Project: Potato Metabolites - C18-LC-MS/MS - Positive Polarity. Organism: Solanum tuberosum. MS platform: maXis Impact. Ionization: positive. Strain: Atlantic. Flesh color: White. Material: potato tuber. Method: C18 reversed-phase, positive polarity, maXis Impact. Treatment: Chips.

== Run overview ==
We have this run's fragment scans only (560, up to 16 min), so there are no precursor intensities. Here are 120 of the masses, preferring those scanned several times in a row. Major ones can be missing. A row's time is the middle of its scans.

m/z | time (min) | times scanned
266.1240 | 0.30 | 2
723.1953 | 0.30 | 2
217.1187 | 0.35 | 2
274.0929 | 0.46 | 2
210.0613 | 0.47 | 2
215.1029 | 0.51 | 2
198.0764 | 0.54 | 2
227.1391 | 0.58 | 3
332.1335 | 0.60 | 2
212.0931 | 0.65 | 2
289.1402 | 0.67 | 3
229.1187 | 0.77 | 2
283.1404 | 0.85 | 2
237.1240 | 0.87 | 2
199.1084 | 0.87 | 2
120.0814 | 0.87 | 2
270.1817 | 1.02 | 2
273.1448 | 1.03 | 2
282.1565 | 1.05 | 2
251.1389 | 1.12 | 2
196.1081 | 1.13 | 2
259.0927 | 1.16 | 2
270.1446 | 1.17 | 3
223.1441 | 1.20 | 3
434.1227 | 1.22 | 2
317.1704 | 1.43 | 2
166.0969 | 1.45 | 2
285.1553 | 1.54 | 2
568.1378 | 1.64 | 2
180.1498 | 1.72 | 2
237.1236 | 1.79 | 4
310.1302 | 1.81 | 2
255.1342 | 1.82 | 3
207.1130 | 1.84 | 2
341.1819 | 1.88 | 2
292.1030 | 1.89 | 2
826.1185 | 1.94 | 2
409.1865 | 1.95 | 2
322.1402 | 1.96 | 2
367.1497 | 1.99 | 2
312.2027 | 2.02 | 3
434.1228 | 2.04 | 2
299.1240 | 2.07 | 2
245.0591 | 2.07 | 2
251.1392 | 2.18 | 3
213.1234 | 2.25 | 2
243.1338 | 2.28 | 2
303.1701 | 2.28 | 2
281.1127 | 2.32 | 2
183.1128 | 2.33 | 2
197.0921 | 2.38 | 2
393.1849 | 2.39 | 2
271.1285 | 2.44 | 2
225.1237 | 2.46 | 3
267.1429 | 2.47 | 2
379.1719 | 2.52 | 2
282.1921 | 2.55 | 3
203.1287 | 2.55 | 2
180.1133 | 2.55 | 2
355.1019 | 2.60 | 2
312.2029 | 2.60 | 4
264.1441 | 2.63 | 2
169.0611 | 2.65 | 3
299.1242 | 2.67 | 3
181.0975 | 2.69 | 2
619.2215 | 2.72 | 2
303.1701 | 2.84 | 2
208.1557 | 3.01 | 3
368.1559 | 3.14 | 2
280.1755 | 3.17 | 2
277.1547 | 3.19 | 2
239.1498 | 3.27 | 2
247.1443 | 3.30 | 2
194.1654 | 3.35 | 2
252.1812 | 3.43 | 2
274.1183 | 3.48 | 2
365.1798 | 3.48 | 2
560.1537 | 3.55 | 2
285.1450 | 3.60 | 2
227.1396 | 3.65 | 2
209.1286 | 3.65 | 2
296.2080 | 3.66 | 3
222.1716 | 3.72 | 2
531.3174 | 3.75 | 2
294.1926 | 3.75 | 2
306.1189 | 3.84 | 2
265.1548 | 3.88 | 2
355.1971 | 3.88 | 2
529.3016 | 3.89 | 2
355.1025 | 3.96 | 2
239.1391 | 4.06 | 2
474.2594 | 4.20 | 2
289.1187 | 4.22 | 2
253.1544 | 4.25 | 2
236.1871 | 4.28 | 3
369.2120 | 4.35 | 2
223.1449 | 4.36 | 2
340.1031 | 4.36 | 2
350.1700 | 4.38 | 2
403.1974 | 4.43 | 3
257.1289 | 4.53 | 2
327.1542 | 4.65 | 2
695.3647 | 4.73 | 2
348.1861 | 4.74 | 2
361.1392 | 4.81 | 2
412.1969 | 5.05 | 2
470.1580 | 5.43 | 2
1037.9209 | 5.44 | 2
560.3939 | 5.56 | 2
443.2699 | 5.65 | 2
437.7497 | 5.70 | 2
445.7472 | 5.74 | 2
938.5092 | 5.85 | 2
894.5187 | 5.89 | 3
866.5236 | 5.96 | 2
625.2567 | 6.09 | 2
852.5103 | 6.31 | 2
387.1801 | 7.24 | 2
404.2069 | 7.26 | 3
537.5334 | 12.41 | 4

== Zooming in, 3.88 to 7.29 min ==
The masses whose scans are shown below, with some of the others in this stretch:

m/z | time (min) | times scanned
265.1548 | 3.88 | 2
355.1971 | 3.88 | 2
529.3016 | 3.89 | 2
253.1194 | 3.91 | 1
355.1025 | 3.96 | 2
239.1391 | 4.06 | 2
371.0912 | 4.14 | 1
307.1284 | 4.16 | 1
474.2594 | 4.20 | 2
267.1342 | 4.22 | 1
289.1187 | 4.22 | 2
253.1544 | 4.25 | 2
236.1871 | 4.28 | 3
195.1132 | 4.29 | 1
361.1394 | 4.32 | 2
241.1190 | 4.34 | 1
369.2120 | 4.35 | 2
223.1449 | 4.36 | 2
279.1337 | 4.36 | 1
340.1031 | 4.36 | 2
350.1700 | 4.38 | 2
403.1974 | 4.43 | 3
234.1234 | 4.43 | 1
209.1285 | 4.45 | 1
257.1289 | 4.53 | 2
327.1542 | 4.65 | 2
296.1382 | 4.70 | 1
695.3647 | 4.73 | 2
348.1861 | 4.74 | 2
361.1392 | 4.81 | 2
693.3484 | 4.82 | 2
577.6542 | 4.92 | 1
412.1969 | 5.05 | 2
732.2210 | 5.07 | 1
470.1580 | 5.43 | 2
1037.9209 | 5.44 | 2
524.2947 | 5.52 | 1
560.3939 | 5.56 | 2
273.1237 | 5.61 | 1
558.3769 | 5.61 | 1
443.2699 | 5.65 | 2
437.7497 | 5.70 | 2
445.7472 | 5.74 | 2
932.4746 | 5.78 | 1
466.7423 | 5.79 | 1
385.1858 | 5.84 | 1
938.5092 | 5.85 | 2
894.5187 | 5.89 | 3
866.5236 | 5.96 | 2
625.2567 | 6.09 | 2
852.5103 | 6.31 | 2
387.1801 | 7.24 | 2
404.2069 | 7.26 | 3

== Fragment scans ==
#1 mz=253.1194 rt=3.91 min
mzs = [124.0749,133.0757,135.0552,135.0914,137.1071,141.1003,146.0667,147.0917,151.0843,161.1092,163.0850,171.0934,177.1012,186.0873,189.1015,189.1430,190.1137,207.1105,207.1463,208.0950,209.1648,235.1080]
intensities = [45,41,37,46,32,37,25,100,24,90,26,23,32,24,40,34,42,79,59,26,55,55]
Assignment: Tentative composition C12H17N2O4+.

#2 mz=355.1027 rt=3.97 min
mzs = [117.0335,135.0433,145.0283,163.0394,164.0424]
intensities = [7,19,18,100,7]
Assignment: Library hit: Chlorogenic Acid; C16H18O9; [M+H]+; O=C(C=Cc1ccc(O)c(O)c1)OC1CC(O)(C(=O)O)CC(O)C1O. The spectrum does not separate it from Cryptochlorogenic acid (O=C(C=Cc1ccc(O)c(O)c1)OC1C(O)CC(O)(C(=O)O)CC1O). Class: Organic oxygen compounds > Organooxygen compounds.
Fragment ions: 163.0394 C9H7O3+; 145.0283 C9H5O2+; 135.0433 C8H7O2+; 117.0335 C8H5O+

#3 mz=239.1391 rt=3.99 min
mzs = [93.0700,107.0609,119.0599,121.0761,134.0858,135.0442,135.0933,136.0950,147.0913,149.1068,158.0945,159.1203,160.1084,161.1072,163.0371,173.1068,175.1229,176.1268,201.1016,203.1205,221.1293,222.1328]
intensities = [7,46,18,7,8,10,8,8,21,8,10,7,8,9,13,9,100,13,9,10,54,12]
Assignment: C12H19N2O3+; most likely C12H18N2O3 as [M+H]+. No structure assigned. Confidence 0.74.
Fragment ions: 221.1293 C12H17N2O2+ (H2O lost); 175.1229 C11H15N2+ (CH2O2 + H2O lost); 173.1068 C11H13N2+; 161.1072 C10H13N2+ (C2H6O3 lost); 149.1068 C9H13N2+ (C3H6O3 lost); 147.0913 C9H11N2+ (C3H8O3 lost); 135.0442 C8H7O2+; 121.0761 C7H9N2+; 119.0599 C7H7N2+; 107.0609 C6H7N2+; 93.0700 C7H9+

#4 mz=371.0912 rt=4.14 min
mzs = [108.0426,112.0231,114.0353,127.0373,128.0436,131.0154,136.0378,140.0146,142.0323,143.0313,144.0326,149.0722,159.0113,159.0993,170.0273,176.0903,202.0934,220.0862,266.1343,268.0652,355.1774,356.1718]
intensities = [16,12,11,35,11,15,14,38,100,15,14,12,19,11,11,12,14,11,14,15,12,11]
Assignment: No confident formula. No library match.

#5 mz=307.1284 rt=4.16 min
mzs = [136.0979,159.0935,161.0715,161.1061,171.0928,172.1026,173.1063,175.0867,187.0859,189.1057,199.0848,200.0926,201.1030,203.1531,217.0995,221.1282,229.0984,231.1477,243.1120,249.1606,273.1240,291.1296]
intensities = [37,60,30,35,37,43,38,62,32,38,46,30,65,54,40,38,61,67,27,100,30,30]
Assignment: Tentative composition C15H19N2O5+. Confidence 0.54.
Structure candidates for C15H18N2O5 [M+H]+, most likely first: OCC1OC(c2ncc(-c3ccccc3)[nH]2)C(O)C(O)C1O, p=0.04; Cc1cc(C)c2cc(C3OC(CO)C(O)C3O)c(=O)[nH]c2n1, p=0.03; Cc1cnc2[nH]c(=O)c(C3OC(CO)C(O)C3O)cc2c1C, p=0.03; something else, p=0.90
Fragment ions: 243.1120 C14H15N2O2+ (CH2O2 + H2O lost); 229.0984 C13H13N2O2+ (C2H6O3 lost); 221.1282 C12H17N2O2+ (C3H2O3 lost); 201.1030 C12H13N2O+; 200.0926 C9H14NO4+; 199.0848 C9H13NO4+•; 187.0859 C11H11N2O+; 175.0867 C10H11N2O+; 173.1063 C11H13N2+; 171.0928 C11H11N2+; 161.1061 C10H13N2+; 161.0715 C9H9N2O+; 136.0979 C5H14NO3+

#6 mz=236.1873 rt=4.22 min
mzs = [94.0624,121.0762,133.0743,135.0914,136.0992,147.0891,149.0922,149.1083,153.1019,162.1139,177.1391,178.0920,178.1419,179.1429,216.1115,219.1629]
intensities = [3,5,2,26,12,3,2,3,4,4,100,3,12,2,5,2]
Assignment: C12H22N5+; most likely C12H21N5 as [M+H]+. No structure assigned. Confidence 0.95.
Fragment ions: 177.1391 C11H17N2+ (CH5N3 lost); 136.0992 C8H12N2+•; 135.0914 C8H11N2+; 121.0762 C7H9N2+

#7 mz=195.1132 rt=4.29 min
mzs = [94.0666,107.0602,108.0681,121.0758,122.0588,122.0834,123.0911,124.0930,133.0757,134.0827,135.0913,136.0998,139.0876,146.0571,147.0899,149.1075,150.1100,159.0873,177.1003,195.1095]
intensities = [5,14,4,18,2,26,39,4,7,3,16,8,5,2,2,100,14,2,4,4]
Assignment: The ion is C10H15N2O2+. Confidence 1.00.
Fragment ions: 149.1075 C9H13N2+ (CH2O2 lost); 139.0876 C7H11N2O+ (C3H4O lost); 135.0913 C8H11N2+ (C2H4O2 lost); 133.0757 C8H9N2+ (C2H6O2 lost); 123.0911 C7H11N2+ (C3H4O2 lost); 122.0834 C7H10N2+•; 121.0758 C7H9N2+ (C3H6O2 lost); 107.0602 C6H7N2+ (C4H8O2 lost)

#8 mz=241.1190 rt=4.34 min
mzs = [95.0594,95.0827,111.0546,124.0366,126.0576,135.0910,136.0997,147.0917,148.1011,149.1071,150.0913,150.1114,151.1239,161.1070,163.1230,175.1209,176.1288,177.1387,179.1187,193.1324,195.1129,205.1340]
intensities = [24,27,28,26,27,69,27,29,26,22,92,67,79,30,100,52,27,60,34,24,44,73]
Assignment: Neutral losses: CH2O2 to 195.1129. Ranked ion formulas (unconfirmed): C11H17N2O4+, score 0.75. If right, neutral C11H16N2O4, [M+H]+. Assuming C11H17N2O4+: fragments: 195.1129 C10H15N2O2+, 179.1187 C10H15N2O+, 163.1230 C10H15N2+, 161.1070 C10H13N2+, 151.1239 C9H15N2+, 150.0913 C9H12NO+, 149.1071 C9H13N2+, 147.0917 C9H11N2+, 135.0910 C8H11N2+, 111.0546 C5H7N2O+, 95.0594 C5H7N2+. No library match.

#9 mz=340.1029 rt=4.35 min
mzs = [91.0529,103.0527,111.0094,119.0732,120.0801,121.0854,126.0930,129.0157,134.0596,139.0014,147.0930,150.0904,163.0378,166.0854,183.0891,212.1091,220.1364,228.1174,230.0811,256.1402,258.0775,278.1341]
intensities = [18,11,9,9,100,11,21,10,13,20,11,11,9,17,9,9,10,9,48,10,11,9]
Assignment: Tentative composition C15H18NO8+. Confidence 0.63.
Fragment ions: 258.0775 C14H12NO4+; 230.0811 C13H12NO3+; 166.0854 C9H12NO2+; 163.0378 C9H7O3+; 150.0904 C9H12NO+; 134.0596 C8H8NO+; 120.0801 C8H10N+

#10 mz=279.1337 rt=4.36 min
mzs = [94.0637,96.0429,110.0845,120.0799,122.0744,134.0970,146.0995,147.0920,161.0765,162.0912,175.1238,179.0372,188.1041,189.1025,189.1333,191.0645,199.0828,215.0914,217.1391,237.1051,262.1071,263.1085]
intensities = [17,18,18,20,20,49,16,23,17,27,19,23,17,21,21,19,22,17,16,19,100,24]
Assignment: Neutral losses: NH3 to 262.1071, C5H8O4 to 147.0920. Ranked ion formulas (unconfirmed): C14H19N2O4+, score 0.91. Assuming C14H19N2O4+: assigned ions: 262.1071 C14H16NO4+, 189.1025 C11H13N2O+, 175.1238 C11H15N2+, 162.0912 C10H12NO+, 147.0920 C9H11N2+, 134.0970 C9H12N+, 120.0799 C8H10N+. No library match.

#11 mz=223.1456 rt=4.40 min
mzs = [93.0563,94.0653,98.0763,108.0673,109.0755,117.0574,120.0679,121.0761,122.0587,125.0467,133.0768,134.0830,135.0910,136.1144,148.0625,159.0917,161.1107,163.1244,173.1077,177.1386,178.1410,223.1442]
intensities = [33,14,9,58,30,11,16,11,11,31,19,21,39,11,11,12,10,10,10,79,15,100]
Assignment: The ion is C12H19N2O2+. Confidence 1.00. Likely class: Carboxylic acids and derivatives.
Fragment ions: 223.1442 precursor; 177.1386 C11H17N2+ (CH2O2 lost); 173.1077 C11H13N2+; 159.0917 C10H11N2+; 148.0625 C8H8N2O+•; 135.0910 C8H11N2+ (C4H8O2 lost); 134.0830 C8H10N2+•; 133.0768 C8H9N2+ (C4H10O2 lost); 125.0467 C6H7NO2+•; 121.0761 C7H9N2+; 120.0679 C7H8N2+•; 117.0574 C8H7N+•; 109.0755 C6H9N2+; 108.0673 C6H8N2+•; 94.0653 C6H8N+; 93.0563 C6H7N+•

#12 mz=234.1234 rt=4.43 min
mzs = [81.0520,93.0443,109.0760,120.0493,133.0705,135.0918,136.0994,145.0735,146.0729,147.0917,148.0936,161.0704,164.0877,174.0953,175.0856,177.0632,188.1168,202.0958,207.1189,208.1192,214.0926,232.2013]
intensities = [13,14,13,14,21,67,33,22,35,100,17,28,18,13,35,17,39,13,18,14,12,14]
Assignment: C12H16N3O2+; most likely C12H15N3O2 as [M+H]+. No structure assigned. Confidence 0.78.
Fragment ions: 208.1192 C11H16N2O2+•; 202.0958 C11H12N3O+ (CH4O lost); 188.1168 C11H14N3+ (CH2O2 lost); 175.0856 C10H11N2O+ (C2H5NO lost); 161.0704 C9H9N2O+ (C3H7NO lost); 147.0917 C9H11N2+ (C3H5NO2 lost); 146.0729 C10H10O+•; 136.0994 C8H12N2+•; 135.0918 C8H11N2+ (C4H5NO2 lost); 109.0760 C6H9N2+; 93.0443 C5H5N2+

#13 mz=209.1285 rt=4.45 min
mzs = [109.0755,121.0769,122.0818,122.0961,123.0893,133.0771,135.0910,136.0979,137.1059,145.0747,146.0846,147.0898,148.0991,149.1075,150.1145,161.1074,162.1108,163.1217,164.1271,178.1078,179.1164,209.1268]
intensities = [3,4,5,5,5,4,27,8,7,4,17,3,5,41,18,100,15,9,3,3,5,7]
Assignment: The ion is C11H17N2O2+. Confidence 0.99.
Fragment ions: 209.1268 precursor; 179.1164 C10H15N2O+ (CH2O lost); 163.1217 C10H15N2+ (CH2O2 lost); 161.1074 C10H13N2+ (CH4O2 lost); 150.1145 C9H14N2+•; 149.1075 C9H13N2+ (C2H4O2 lost); 146.0846 C9H10N2+•; 135.0910 C8H11N2+ (C3H6O2 lost); 133.0771 C8H9N2+ (C3H8O2 lost); 122.0961 C8H12N+ (C3H5NO2 lost)

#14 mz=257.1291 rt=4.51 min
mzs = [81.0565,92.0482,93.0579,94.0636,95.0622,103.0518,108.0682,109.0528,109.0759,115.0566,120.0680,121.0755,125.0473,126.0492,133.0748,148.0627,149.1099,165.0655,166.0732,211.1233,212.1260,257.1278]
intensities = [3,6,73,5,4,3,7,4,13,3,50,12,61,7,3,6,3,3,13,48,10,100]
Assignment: The ion is C15H17N2O2+. Confidence 0.99. Likely class: Carboxylic acids and derivatives.
Fragment ions: 257.1278 precursor; 211.1233 C14H15N2+ (CH2O2 lost); 166.0732 C8H10N2O2+•; 165.0655 C8H9N2O2+ (C7H8 lost); 125.0473 C6H7NO2+•; 121.0755 C7H9N2+; 120.0680 C7H8N2+•; 109.0759 C6H9N2+; 108.0682 C6H8N2+•; 93.0579 C6H7N+•; 92.0482 C6H6N+

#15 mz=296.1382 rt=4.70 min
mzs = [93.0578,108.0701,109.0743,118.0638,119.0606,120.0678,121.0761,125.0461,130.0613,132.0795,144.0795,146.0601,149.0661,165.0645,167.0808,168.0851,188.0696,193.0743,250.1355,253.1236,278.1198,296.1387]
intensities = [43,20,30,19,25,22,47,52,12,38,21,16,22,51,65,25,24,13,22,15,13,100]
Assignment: C17H18N3O2+; most likely C17H17N3O2 as [M+H]+. No structure assigned. Confidence 0.78.
Structure candidates for C17H17N3O2 [M+H]+, most likely first: 3-(1H-indol-3-yl)-2-(pyridin-2-ylmethylamino)propanoic acid, O=C(O)C(Cc1c[nH]c2ccccc12)NCc1ccccn1, p=0.13; 3-(1H-indol-3-yl)-2-(pyridin-4-ylmethylamino)propanoic acid, O=C(O)C(Cc1c[nH]c2ccccc12)NCc1ccncc1, p=0.12; 3-(1H-indol-3-yl)-2-(pyridin-3-ylmethylamino)propanoic acid, O=C(O)C(Cc1c[nH]c2ccccc12)NCc1cccnc1, p=0.05; something else, p=0.70
Fragment ions: 296.1387 precursor; 250.1355 C16H16N3+ (CH2O2 lost); 188.0696 C11H10NO2+; 167.0808 C8H11N2O2+; 165.0645 C8H9N2O2+; 146.0601 C9H8NO+; 144.0795 C10H10N+; 132.0795 C9H10N+; 130.0613 C4H8N3O2+; 125.0461 C6H7NO2+•; 121.0761 C7H9N2+; 120.0678 C7H8N2+•; 119.0606 C7H7N2+; 118.0638 C8H8N+; 93.0578 C6H7N+•

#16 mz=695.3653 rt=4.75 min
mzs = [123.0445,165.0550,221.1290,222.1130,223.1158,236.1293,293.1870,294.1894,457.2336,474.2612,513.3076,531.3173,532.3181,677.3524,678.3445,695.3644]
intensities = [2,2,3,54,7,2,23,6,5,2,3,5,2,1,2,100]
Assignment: C37H51N4O9+; most likely C37H50N4O9 as [M+H]+. No structure assigned. Confidence 0.99. Likely class: Phenols.
Structure candidates for C37H50N4O9 [M+H]+, most likely first: NCCCN(CCCCN(CCCNC(=O)CCc1ccc(O)c(O)c1)C(=O)CCc1ccc(O)c(O)c1)C(=O)CCc1ccc(O)c(O)c1, p=0.19; O=C(CCc1ccc(O)c(O)c1)NCCCNCCCCN(CCCNC(=O)CCc1ccc(O)c(O)c1)C(=O)CCc1ccc(O)c(O)c1 (in silico), p=0.19; something else, p=0.62
Fragment ions: 695.3644 precursor; 293.1870 C16H25N2O3+; 222.1130 C12H16NO3+; 221.1290 C12H17N2O2+

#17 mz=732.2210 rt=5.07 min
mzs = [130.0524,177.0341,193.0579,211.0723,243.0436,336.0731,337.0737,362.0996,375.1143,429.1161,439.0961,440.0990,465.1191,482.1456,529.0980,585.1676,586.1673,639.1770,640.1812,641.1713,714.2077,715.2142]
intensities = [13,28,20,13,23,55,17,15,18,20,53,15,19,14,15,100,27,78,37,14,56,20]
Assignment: Neutral losses: H2O to 714.2077. Ranked ion formulas (unconfirmed): C38H39NO12P+, score 0.19. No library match.

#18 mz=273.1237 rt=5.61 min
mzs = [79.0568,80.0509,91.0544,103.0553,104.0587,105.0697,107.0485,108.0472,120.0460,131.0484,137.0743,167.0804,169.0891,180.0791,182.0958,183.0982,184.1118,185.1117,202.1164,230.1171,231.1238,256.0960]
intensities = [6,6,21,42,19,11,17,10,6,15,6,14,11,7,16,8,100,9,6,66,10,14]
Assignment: C15H17N2O3+; most likely C15H16N2O3 as [M+H]+. No structure assigned. Confidence 0.96.
Fragment ions: 256.0960 C15H14NO3+ (NH3 lost); 231.1238 C14H17NO2+•; 230.1171 C14H16NO2+ (HNCO lost); 184.1118 C13H14N+ (C2H3NO3 lost); 182.0958 C13H12N+ (C2H5NO3 lost); 169.0891 C12H11N+•; 167.0804 C8H11N2O2+; 131.0484 C9H7O+; 107.0485 C7H7O+; 105.0697 C8H9+; 103.0553 C8H7+; 91.0544 C7H7+

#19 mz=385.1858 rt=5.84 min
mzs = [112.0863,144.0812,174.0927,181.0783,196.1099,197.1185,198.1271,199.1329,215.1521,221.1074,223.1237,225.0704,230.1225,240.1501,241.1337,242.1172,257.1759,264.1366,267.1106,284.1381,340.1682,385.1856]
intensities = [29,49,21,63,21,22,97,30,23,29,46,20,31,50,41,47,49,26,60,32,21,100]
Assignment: By mass alone: 144.0812 C10H10N+. No confident formula. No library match.

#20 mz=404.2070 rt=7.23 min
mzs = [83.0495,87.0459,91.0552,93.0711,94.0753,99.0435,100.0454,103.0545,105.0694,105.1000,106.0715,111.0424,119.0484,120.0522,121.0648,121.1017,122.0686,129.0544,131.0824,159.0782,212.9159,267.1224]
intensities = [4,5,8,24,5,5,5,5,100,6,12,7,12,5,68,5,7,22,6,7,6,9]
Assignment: C22H30NO6+; most likely C22H26O6 as [M+NH4]+. No structure assigned. Confidence 0.95.
Structure candidates for C22H26O6 [M+NH4]+, most likely first: Cc1ccc(C2OC3COC(c4ccc(C)cc4)OC3C(C(O)CO)O2)cc1, p=0.46; Cc1ccc(C2OCC(C(O)C(O)C3COC(c4ccc(C)cc4)O3)O2)cc1, p=0.08; Cc1ccccc1C1OC2COC(c3ccccc3C)OC2C(C(O)CO)O1, p=0.05; Cc1ccc(C2OCC(C3OC(c4ccc(C)cc4)OC3C(O)CO)O2)cc1, p=0.05; something else, p=0.36
Fragment ions: 267.1224 C14H19O5+; 129.0544 C6H9O3+; 121.1017 C9H13+; 121.0648 C8H9O+; 119.0484 C8H7O+; 105.0694 C8H9+; 103.0545 C8H7+; 99.0435 C5H7O2+; 91.0552 C7H7+; 83.0495 C5H7O+

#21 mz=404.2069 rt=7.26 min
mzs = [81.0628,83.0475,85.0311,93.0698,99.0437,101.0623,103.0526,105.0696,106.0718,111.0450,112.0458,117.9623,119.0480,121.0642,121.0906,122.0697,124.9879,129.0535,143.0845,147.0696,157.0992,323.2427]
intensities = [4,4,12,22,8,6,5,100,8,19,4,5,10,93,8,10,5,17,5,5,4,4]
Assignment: C22H30NO6+; most likely C22H26O6 as [M+NH4]+. No structure assigned. Confidence 0.95.
Structure candidates for C22H26O6 [M+NH4]+, most likely first: Cc1ccc(C2OC3COC(c4ccc(C)cc4)OC3C(C(O)CO)O2)cc1, p=0.46; Cc1ccc(C2OCC(C(O)C(O)C3COC(c4ccc(C)cc4)O3)O2)cc1, p=0.08; Cc1ccccc1C1OC2COC(c3ccccc3C)OC2C(C(O)CO)O1, p=0.05; Cc1ccc(C2OCC(C3OC(c4ccc(C)cc4)OC3C(O)CO)O2)cc1, p=0.05; something else, p=0.36
Fragment ions: 143.0845 C11H11+; 129.0535 C6H9O3+; 121.0642 C8H9O+; 119.0480 C8H7O+; 111.0450 C6H7O2+; 105.0696 C8H9+; 99.0437 C5H7O2+; 93.0698 C7H9+

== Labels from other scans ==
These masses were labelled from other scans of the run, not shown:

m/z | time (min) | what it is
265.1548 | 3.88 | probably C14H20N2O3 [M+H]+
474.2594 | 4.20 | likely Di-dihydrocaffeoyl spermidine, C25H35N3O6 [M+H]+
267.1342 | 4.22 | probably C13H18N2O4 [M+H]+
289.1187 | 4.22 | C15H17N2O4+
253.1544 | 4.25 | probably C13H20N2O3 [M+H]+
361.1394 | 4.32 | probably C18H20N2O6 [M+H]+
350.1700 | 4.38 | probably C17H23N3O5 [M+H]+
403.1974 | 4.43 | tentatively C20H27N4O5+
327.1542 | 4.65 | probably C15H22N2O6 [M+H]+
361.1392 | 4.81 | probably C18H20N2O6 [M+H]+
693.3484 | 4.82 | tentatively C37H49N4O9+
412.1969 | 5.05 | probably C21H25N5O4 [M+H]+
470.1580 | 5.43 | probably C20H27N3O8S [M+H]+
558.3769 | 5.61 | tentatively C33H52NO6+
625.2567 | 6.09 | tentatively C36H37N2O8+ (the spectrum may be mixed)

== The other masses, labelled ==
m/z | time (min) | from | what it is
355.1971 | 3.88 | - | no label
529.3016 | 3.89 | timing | probably [2M+H]+ of the molecule that gives 265.1548 (C14H20N2O3)
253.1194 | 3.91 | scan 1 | tentatively C12H17N2O4+
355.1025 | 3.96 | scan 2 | putatively Chlorogenic Acid or an isomer, C16H18O9 [M+H]+
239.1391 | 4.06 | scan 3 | probably C12H18N2O3 [M+H]+
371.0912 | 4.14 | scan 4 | no label
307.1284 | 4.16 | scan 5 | tentatively C15H19N2O5+
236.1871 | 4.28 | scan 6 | probably C12H21N5 [M+H]+
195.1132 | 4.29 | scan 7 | C10H15N2O2+
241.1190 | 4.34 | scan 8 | no label
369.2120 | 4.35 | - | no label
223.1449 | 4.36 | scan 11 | C12H19N2O2+
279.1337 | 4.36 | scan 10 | no label
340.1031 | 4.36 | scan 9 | tentatively C15H18NO8+
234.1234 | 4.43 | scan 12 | probably C12H15N3O2 [M+H]+
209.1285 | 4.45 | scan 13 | C11H17N2O2+
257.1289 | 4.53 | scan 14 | C15H17N2O2+
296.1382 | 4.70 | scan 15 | probably C17H17N3O2 [M+H]+
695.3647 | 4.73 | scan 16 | probably C37H50N4O9 [M+H]+
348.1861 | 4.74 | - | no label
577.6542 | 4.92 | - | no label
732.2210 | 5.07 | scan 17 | no label
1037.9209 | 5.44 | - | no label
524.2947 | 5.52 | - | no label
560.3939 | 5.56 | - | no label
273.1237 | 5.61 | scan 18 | probably C15H16N2O3 [M+H]+
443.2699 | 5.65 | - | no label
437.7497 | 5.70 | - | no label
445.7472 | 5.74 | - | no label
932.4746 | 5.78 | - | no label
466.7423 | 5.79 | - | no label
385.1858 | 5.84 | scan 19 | no label
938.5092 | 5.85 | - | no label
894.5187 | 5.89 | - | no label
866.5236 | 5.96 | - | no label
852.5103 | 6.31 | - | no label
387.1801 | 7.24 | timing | probably [M+H]+ of the molecule that gives 404.2069 (C22H26O6)
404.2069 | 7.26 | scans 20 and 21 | probably C22H26O6 [M+NH4]+

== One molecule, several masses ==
- At 3.88 min, 2 masses probably come from one molecule, C14H20N2O3: 265.1548 [M+H]+ and 529.3016 [2M+H]+.
- At 7.26 min, 2 masses probably come from one molecule, C22H26O6: 404.2069 [M+NH4]+ and 387.1801 [M+H]+.